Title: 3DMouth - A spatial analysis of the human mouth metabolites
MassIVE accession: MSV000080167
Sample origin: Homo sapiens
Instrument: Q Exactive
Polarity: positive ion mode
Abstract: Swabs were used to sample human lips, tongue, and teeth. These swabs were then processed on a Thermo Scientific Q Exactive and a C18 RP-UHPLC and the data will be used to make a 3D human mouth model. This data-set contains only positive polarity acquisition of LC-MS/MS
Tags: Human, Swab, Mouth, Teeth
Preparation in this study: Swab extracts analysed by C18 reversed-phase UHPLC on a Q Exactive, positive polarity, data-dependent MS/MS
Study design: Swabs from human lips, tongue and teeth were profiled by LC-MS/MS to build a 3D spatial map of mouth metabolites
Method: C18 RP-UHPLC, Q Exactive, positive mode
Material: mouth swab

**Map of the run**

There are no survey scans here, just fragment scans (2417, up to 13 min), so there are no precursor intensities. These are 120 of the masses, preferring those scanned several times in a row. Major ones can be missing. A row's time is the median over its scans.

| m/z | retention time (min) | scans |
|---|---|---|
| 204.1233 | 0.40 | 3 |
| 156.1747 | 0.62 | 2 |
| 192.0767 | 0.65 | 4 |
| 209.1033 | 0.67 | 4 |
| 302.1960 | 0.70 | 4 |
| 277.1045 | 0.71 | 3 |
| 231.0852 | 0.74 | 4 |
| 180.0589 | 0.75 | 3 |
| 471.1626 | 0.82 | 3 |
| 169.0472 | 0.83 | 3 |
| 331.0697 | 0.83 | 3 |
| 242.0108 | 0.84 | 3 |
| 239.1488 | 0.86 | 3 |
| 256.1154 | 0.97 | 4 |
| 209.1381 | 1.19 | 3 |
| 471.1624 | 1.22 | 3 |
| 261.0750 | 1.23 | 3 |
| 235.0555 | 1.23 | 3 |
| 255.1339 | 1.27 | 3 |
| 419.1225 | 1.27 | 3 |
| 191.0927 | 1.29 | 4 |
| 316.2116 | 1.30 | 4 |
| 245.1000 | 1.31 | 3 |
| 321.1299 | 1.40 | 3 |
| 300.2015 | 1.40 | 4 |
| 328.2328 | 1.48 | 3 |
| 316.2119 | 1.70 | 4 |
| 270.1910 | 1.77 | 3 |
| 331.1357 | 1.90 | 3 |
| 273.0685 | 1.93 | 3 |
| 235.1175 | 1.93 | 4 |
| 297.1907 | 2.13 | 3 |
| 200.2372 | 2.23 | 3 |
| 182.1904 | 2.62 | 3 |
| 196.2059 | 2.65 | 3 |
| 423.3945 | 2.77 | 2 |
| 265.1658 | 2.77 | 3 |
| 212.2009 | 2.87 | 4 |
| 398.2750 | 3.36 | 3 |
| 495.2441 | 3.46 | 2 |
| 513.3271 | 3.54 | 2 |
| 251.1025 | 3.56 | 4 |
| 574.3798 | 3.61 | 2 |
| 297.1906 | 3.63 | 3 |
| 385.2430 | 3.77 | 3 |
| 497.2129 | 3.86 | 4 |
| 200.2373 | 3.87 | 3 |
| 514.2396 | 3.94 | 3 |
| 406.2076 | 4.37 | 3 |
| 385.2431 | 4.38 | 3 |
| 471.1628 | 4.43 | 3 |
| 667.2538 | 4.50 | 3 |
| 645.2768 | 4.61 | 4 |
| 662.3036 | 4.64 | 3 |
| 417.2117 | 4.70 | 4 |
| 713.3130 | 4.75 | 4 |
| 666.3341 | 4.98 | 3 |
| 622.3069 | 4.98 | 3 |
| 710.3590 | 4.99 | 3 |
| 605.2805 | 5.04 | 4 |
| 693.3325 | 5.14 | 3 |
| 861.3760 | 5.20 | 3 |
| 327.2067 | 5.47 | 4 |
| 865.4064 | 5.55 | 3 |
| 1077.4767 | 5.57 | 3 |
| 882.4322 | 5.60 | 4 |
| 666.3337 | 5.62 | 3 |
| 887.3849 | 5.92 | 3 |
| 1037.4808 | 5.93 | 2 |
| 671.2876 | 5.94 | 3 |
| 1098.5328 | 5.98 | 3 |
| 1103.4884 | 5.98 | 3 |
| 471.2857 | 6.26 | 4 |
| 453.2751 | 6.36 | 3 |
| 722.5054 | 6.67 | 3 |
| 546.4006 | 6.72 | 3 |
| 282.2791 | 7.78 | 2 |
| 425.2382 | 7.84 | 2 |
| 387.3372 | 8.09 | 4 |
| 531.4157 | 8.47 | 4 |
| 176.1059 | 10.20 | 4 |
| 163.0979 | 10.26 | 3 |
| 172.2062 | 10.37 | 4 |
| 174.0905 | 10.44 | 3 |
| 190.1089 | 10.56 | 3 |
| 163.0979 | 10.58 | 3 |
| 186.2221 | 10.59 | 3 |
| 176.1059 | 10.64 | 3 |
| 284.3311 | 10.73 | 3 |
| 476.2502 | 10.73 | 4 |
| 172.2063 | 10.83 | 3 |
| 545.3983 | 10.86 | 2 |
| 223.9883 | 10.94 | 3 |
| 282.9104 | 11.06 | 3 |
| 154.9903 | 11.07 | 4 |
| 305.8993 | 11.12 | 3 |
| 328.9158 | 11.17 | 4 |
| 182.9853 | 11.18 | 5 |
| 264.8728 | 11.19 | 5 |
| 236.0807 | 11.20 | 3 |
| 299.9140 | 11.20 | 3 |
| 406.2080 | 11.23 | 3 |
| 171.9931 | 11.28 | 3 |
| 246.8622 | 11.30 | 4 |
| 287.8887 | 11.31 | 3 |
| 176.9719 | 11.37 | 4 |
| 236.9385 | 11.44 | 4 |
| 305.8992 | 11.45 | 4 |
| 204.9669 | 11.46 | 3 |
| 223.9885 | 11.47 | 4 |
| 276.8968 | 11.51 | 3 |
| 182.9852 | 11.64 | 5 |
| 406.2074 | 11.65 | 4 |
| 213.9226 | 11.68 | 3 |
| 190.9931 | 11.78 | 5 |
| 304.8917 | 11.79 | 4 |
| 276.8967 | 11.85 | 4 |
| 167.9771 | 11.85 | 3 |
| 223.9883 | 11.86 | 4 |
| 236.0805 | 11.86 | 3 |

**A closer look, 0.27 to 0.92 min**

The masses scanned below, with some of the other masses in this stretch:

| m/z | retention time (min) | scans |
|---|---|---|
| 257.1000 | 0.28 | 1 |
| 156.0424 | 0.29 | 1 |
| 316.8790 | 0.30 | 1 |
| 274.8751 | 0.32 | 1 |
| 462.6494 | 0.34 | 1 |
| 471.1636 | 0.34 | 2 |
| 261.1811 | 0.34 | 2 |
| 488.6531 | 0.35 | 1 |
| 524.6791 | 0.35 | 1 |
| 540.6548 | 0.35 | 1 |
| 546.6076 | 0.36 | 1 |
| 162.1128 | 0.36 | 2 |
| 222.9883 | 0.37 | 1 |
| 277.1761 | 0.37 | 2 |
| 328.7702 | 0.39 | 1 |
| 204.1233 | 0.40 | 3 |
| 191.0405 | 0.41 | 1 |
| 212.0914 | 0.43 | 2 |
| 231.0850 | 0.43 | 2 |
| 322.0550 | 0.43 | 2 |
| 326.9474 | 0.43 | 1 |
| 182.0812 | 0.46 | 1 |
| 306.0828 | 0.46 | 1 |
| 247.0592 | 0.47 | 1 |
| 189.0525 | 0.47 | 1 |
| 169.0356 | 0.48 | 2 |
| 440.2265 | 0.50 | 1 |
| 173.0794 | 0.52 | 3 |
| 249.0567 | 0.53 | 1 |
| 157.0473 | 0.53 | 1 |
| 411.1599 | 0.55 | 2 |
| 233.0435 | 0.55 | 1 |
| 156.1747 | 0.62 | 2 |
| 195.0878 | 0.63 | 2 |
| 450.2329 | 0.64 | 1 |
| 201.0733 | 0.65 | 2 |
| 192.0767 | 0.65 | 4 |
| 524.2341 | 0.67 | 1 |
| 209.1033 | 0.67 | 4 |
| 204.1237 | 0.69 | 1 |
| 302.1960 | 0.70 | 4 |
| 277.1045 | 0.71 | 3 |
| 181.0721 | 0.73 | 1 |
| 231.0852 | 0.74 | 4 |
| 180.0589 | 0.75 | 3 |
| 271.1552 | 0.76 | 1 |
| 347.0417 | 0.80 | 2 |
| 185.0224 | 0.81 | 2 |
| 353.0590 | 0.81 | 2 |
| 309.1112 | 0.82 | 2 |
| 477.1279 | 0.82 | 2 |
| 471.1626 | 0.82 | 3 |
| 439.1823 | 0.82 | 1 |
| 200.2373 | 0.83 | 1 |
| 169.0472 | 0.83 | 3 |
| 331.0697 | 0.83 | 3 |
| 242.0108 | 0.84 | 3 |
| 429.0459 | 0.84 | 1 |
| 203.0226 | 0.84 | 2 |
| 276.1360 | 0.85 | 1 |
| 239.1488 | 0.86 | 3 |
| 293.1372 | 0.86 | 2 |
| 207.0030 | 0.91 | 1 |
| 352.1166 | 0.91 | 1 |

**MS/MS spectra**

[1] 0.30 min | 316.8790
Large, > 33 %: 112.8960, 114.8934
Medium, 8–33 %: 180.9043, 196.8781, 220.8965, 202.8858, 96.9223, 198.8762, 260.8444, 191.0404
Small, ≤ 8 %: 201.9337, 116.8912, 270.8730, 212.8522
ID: Likely inorganic or metal-containing ion. Estimated probability 0.65.

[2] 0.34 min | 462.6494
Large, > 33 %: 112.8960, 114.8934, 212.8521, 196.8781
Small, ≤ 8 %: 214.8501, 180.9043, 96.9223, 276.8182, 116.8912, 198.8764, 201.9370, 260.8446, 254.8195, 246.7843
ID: Likely inorganic or metal-containing ion. Estimated probability 0.65.

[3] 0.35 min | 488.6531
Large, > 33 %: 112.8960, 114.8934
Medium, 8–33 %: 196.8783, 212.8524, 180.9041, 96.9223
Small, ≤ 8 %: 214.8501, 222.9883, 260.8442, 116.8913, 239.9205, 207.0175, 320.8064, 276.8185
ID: Likely inorganic or metal-containing ion. Estimated probability 0.65.

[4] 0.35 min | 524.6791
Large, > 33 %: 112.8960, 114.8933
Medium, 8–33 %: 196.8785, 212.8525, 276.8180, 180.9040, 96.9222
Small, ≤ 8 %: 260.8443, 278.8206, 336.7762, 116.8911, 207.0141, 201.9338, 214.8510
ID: Likely inorganic or metal-containing ion. Estimated probability 0.65.

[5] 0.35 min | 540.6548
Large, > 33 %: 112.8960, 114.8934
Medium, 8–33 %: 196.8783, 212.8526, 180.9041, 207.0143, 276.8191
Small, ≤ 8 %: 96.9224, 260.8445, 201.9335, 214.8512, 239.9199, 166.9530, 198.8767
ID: Likely inorganic or metal-containing ion. Estimated probability 0.65.

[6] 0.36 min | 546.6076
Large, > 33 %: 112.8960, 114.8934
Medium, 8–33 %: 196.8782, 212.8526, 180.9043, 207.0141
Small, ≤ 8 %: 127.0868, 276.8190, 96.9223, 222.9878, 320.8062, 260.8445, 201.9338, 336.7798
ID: Likely inorganic or metal-containing ion. Estimated probability 0.65.

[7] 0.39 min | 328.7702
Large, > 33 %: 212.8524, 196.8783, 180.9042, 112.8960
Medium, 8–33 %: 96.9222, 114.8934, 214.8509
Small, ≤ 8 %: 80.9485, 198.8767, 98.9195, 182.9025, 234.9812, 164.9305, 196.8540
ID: Likely inorganic or metal-containing ion. Estimated probability 0.80.

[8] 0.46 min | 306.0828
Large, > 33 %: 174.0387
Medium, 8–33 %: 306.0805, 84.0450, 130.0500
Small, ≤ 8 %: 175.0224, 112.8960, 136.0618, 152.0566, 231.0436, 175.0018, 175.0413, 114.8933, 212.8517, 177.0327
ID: Losses from the precursor: C6H8O6 to 130.0500. Small ions: 130.0500 C5H8NO3+, 84.0450 C4H6NO+.

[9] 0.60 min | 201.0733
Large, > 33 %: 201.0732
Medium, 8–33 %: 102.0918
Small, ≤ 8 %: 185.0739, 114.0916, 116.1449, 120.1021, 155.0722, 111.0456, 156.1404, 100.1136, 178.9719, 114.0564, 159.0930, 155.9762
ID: Tentative composition C7H14NaO5+. The call may need more than this one scan.

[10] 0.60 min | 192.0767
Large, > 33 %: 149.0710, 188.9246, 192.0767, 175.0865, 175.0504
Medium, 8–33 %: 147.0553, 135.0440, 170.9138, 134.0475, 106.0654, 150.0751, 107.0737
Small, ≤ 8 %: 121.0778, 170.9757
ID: Likely formula C9H9N3O2 ([M+H]+, ion C9H10N3O2+). Estimated probability 0.89.
Fragment ions:
192.0767 = C9H10N3O2+ (precursor)
175.0504 = C9H7N2O2+
149.0710 = C8H9N2O+
147.0553 = C8H7N2O+
135.0440 = C8H7O2+
134.0475 = C7H6N2O+•
106.0654 = C7H8N+

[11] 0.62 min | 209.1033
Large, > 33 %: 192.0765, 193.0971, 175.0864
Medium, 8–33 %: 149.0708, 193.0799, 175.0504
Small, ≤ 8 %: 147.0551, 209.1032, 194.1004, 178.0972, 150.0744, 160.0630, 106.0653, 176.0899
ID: Comes out with scan 10, and the two masses fit one molecule, C9H9N3O2, as [M+H]+ there and [M+NH4]+ here. That would make the ion C9H13N4O2+.
Ranked candidates for C9H12N4O2 [M+H]+:
0.41 [3-(carbamoylamino)-4-methylphenyl]urea, Cc1ccc(NC(N)=O)cc1NC(N)=O
0.03 [3-(carbamoylamino)-2-methylphenyl]urea, Cc1c(NC(N)=O)cccc1NC(N)=O
0.56 other
Fragment ions:
209.1032 = C9H13N4O2+ (precursor)
192.0765 = C9H10N3O2+
149.0708 = C8H9N2O+

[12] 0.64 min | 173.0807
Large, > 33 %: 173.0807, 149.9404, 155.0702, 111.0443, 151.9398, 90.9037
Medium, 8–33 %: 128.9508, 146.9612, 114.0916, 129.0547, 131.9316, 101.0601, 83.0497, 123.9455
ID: Tentative composition C8H13O4+. May be an in-source fragment. Some main peaks are unassigned, so the spectrum may be mixed.

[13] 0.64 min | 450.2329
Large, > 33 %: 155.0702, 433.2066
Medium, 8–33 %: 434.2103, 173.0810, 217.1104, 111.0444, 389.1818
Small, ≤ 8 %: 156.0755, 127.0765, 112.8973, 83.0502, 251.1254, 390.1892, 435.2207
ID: Likely 1,4,7,14,17,20-hexaoxacyclohexacosane-8,13,21,26-tetrone, O=C1CCCCC(=O)OCCOCCOC(=O)CCCCC(=O)OCCOCCO1 (C20H32O10, [M+NH4]+). Estimated probability 0.74. Likely class: Carboxylic acids and derivatives.
Ranked candidates for C20H32O10 [M+NH4]+:
0.74 1,4,7,14,17,20-hexaoxacyclohexacosane-8,13,21,26-tetrone, O=C1CCCCC(=O)OCCOCCOC(=O)CCCCC(=O)OCCOCCO1
0.26 other
Fragment ions:
433.2066 = C20H33O10+
389.1818 = C18H29O9+
217.1104 = C13H15NO2+•
111.0444 = C6H7O2+

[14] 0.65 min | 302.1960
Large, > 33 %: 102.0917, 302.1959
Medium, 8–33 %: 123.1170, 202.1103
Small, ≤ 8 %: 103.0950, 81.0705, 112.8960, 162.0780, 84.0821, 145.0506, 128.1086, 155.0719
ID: Likely formula C15H27NO5 ([M+H]+, ion C15H28NO5+). A better scan would help confirm this. Estimated probability 0.78.
Ranked candidates for C15H27NO5 [M+H]+:
0.42 CC1(C)CC(O)CC(C)(C)N1CCOC(=O)CCC(=O)O
0.58 other
Fragment ions:
302.1959 = C15H28NO5+ (precursor)
123.1170 = C9H15+
102.0917 = C5H12NO+
81.0705 = C6H9+

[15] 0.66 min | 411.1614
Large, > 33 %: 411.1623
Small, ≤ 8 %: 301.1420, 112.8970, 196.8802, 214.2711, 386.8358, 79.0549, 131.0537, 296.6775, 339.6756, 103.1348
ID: Tentative composition C18H28NaO9+. Another ion of the same compound would help confirm this.

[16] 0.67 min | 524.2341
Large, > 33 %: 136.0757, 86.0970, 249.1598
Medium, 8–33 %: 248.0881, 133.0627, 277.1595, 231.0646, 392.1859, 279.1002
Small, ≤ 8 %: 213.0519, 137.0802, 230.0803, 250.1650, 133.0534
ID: Likely formula C23H33N5O9 ([M+H]+, ion C23H34N5O9+). Estimated probability 0.98. Likely class: Polypeptides.
Fragment ions:
277.1595 = C20H21O+
249.1598 = C14H21N2O2+
248.0881 = C8H14N3O6+
213.0519 = C8H9N2O5+
136.0757 = C8H10NO+
86.0970 = C5H12N+

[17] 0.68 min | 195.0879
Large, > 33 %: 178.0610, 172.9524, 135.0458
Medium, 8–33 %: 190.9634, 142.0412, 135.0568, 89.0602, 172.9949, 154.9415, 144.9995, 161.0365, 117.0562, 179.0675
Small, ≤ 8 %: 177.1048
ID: The ion is C8H11N4O2+.

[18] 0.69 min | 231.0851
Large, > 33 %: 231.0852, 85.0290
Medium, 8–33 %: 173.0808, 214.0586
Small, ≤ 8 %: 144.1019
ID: Likely formula C9H12N4O2 ([M+Na]+, ion C9H12N4NaO2+). A better scan would help confirm this. Estimated probability 0.72.
Fragment ions:
231.0852 = C9H12N4NaO2+ (precursor)
214.0586 = C9H9N3NaO2+
85.0290 = C4H5O2+

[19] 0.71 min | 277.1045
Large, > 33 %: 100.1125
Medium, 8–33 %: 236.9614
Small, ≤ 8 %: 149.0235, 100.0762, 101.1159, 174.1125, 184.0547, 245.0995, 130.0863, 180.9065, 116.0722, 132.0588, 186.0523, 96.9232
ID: Small ions: 100.1125 C6H14N+, 100.0762 C5H10NO+.

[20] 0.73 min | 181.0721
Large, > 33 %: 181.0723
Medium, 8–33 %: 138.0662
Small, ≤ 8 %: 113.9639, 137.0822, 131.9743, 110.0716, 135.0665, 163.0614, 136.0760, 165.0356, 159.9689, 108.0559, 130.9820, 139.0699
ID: Likely Theobromine, Cn1cnc2c1c(=O)[nH]c(=O)n2C (C7H8N4O2, [M+H]+). Estimated probability 0.88. Likely class: Imidazopyrimidines.
Ranked candidates for C7H8N4O2 [M+H]+:
0.88 Theobromine, Cn1cnc2c1c(=O)[nH]c(=O)n2C
0.12 other
Fragment ions:
181.0723 = C7H9N4O2+ (precursor)
163.0614 = C7H7N4O+
138.0662 = C6H8N3O+
137.0822 = C6H9N4+
135.0665 = C6H7N4+
110.0716 = C5H8N3+
108.0559 = C5H6N3+

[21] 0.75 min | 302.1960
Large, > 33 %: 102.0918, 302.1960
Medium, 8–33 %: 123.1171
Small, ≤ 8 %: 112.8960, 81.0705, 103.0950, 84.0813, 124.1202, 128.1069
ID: Tentatively CC1(C)CC(OC(=O)CCC(=O)O)CC(C)(C)N1CCO (C15H27NO5, [M+H]+). Estimated probability 0.66.
Ranked candidates for C15H27NO5 [M+H]+:
0.66 CC1(C)CC(OC(=O)CCC(=O)O)CC(C)(C)N1CCO
0.05 CC1(C)CC(O)CC(C)(C)N1CCOC(=O)CCC(=O)O
0.04 CCON1C(C)(C)CC(OC(=O)CCC(=O)O)CC1(C)C
0.03 CC(O)N1C(C)(C)CC(OC(=O)CCC(=O)O)CC1(C)C
0.22 other
Fragment ions:
302.1960 = C15H28NO5+ (precursor)
123.1171 = C9H15+
102.0918 = C5H12NO+
84.0813 = C5H10N+
81.0705 = C6H9+

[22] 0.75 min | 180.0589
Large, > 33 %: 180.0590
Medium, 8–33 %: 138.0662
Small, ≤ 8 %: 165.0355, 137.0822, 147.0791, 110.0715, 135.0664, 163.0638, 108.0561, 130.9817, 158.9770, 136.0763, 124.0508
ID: Tentative composition C8H10N3S+.

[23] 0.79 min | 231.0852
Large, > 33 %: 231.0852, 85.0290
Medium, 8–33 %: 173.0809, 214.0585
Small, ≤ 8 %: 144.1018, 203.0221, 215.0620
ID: Likely formula C9H12N4O2 ([M+Na]+, ion C9H12N4NaO2+). A better scan would help confirm this. Estimated probability 0.72.
Fragment ions:
231.0852 = C9H12N4NaO2+ (precursor)
214.0585 = C9H9N3NaO2+
85.0290 = C4H5O2+

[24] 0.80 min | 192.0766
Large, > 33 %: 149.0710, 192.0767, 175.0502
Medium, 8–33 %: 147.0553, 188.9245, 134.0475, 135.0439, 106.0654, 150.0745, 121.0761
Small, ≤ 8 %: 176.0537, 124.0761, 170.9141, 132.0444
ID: The ion is C9H10N3O2+. Estimated probability 1.00.
Fragment ions:
192.0767 = C9H10N3O2+ (precursor)
175.0502 = C9H7N2O2+
149.0710 = C8H9N2O+
147.0553 = C8H7N2O+
135.0439 = C8H7O2+
134.0475 = C7H6N2O+•
124.0761 = C7H10NO+
121.0761 = C7H9N2+
106.0654 = C7H8N+

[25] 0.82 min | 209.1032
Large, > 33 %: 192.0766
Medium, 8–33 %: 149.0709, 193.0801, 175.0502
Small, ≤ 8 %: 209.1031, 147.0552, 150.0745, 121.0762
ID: This mass peaks at the same time as that of scan 10, and together they fit one molecule, C9H9N3O2, as [M+H]+ there and [M+NH4]+ here. So this ion is probably C9H13N4O2+.
Ranked candidates:
0.19 [3-(carbamoylamino)-4-methylphenyl]urea, Cc1ccc(NC(N)=O)cc1NC(N)=O as [M+H]+
0.06 [3-(carbamoylamino)-2-methylphenyl]urea, Cc1c(NC(N)=O)cccc1NC(N)=O as [M+H]+
0.05 (3-isocyanato-4-methylphenyl)urea, Cc1ccc(NC(N)=O)cc1N=C=O as [M+NH4]+
0.70 other
Fragment ions:
209.1031 = C9H13N4O2+ (precursor)
192.0766 = C9H10N3O2+
149.0709 = C8H9N2O+

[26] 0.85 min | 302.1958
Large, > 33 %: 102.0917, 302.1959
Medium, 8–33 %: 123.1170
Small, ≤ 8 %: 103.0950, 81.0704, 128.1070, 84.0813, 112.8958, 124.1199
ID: Tentatively CC1(C)CC(OC(=O)CCC(=O)O)CC(C)(C)N1CCO (C15H27NO5, [M+H]+). Estimated probability 0.66.
Ranked candidates for C15H27NO5 [M+H]+:
0.66 CC1(C)CC(OC(=O)CCC(=O)O)CC(C)(C)N1CCO
0.05 CC1(C)CC(O)CC(C)(C)N1CCOC(=O)CCC(=O)O
0.04 CCON1C(C)(C)CC(OC(=O)CCC(=O)O)CC1(C)C
0.03 CC(O)N1C(C)(C)CC(OC(=O)CCC(=O)O)CC1(C)C
0.22 other
Fragment ions:
302.1959 = C15H28NO5+ (precursor)
128.1070 = C7H14NO+
123.1170 = C9H15+
102.0917 = C5H12NO+
81.0704 = C6H9+

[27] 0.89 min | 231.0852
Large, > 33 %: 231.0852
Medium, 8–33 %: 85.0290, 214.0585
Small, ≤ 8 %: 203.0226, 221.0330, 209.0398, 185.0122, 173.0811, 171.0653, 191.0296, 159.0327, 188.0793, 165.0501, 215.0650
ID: Likely formula C9H12N4O2 ([M+Na]+, ion C9H12N4NaO2+). Estimated probability 0.77.
Fragment ions:
231.0852 = C9H12N4NaO2+ (precursor)
214.0585 = C9H9N3NaO2+
188.0793 = C8H11N3NaO+
171.0653 = C7H8N4Na+
85.0290 = C4H5O2+

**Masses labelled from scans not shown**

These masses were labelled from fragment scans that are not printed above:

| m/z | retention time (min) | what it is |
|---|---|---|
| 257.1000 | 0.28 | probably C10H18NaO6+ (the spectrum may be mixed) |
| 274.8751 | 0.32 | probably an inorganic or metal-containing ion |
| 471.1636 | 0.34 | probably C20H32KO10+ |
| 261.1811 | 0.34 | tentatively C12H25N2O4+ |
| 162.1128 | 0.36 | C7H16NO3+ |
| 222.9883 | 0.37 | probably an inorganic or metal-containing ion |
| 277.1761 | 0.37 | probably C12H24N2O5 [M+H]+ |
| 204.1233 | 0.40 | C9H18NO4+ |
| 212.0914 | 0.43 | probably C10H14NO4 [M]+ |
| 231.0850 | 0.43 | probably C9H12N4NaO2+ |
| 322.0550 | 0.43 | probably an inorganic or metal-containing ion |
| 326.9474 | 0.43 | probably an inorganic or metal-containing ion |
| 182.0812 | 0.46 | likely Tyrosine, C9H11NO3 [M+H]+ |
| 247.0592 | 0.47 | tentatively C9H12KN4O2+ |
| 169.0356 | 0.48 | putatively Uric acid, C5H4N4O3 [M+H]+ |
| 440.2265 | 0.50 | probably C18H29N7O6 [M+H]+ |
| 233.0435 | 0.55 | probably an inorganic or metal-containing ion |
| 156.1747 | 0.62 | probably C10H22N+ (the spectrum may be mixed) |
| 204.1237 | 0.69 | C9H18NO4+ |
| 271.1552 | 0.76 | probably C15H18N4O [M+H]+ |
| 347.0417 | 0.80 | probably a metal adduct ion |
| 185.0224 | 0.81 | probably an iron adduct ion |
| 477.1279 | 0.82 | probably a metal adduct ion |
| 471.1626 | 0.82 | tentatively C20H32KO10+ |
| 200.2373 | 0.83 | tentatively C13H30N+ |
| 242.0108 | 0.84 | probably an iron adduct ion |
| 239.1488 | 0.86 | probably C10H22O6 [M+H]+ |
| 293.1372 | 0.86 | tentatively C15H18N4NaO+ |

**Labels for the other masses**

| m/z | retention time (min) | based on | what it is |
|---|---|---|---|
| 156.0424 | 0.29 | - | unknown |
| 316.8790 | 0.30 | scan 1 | probably an inorganic or metal-containing ion |
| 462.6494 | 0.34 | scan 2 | probably an inorganic or metal-containing ion |
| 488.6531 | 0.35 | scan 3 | probably an inorganic or metal-containing ion |
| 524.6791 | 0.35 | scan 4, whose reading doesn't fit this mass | unknown |
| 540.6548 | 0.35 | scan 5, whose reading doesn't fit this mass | unknown |
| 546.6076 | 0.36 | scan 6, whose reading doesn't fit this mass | unknown |
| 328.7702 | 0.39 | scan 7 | probably an inorganic or metal-containing ion |
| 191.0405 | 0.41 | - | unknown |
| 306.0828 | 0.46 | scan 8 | unknown |
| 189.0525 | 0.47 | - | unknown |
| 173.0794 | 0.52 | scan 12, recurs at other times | tentatively C8H13O4+ (the spectrum may be mixed) (perhaps background, or a peak's tail) |
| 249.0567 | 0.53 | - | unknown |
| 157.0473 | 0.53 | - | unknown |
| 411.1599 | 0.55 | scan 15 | tentatively C18H28NaO9+ |
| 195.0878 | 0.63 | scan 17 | probably C8H11N4O2+ |
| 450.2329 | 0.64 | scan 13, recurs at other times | likely 1,4,7,14,17,20-hexaoxacyclohexacosane-8,13,21,26-tetrone, C20H32O10 [M+NH4]+, usually a lab contaminant (perhaps background, or a peak's tail) |
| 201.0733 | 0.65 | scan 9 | tentatively C7H14NaO5+ |
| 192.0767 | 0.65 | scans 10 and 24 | probably C9H9N3O2 [M+H]+ |
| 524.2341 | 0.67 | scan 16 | probably C23H33N5O9 [M+H]+ |
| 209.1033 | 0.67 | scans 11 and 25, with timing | probably [M+NH4]+ of the molecule that gives 192.0767 (C9H9N3O2) |
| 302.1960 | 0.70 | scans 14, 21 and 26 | tentatively CC1(C)CC(OC(=O)CCC(=O)O)CC(C)(C)N1CCO, C15H27NO5 [M+H]+, usually a lab contaminant |
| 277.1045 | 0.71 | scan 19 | unknown |
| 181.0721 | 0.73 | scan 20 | likely Theobromine, C7H8N4O2 [M+H]+ |
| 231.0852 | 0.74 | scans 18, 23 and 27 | probably C9H12N4O2 [M+Na]+ |
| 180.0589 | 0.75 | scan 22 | tentatively C8H10N3S+ |
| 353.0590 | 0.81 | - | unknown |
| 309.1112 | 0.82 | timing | probably [M+K]+ of the molecule that gives 271.1552 (C15H18N4O) |
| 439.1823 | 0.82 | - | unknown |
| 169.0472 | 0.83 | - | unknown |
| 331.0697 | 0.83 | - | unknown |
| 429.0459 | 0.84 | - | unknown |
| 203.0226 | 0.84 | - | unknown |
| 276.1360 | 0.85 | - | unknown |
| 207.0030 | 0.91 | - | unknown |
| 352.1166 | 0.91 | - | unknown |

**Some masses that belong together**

- At 0.65 min, 2 masses probably come from one molecule, C9H9N3O2: 192.0767 [M+H]+ and 209.1033 [M+NH4]+.
- At 0.76 min, 2 masses probably come from one molecule, C15H18N4O: 271.1552 [M+H]+ and 309.1112 [M+K]+.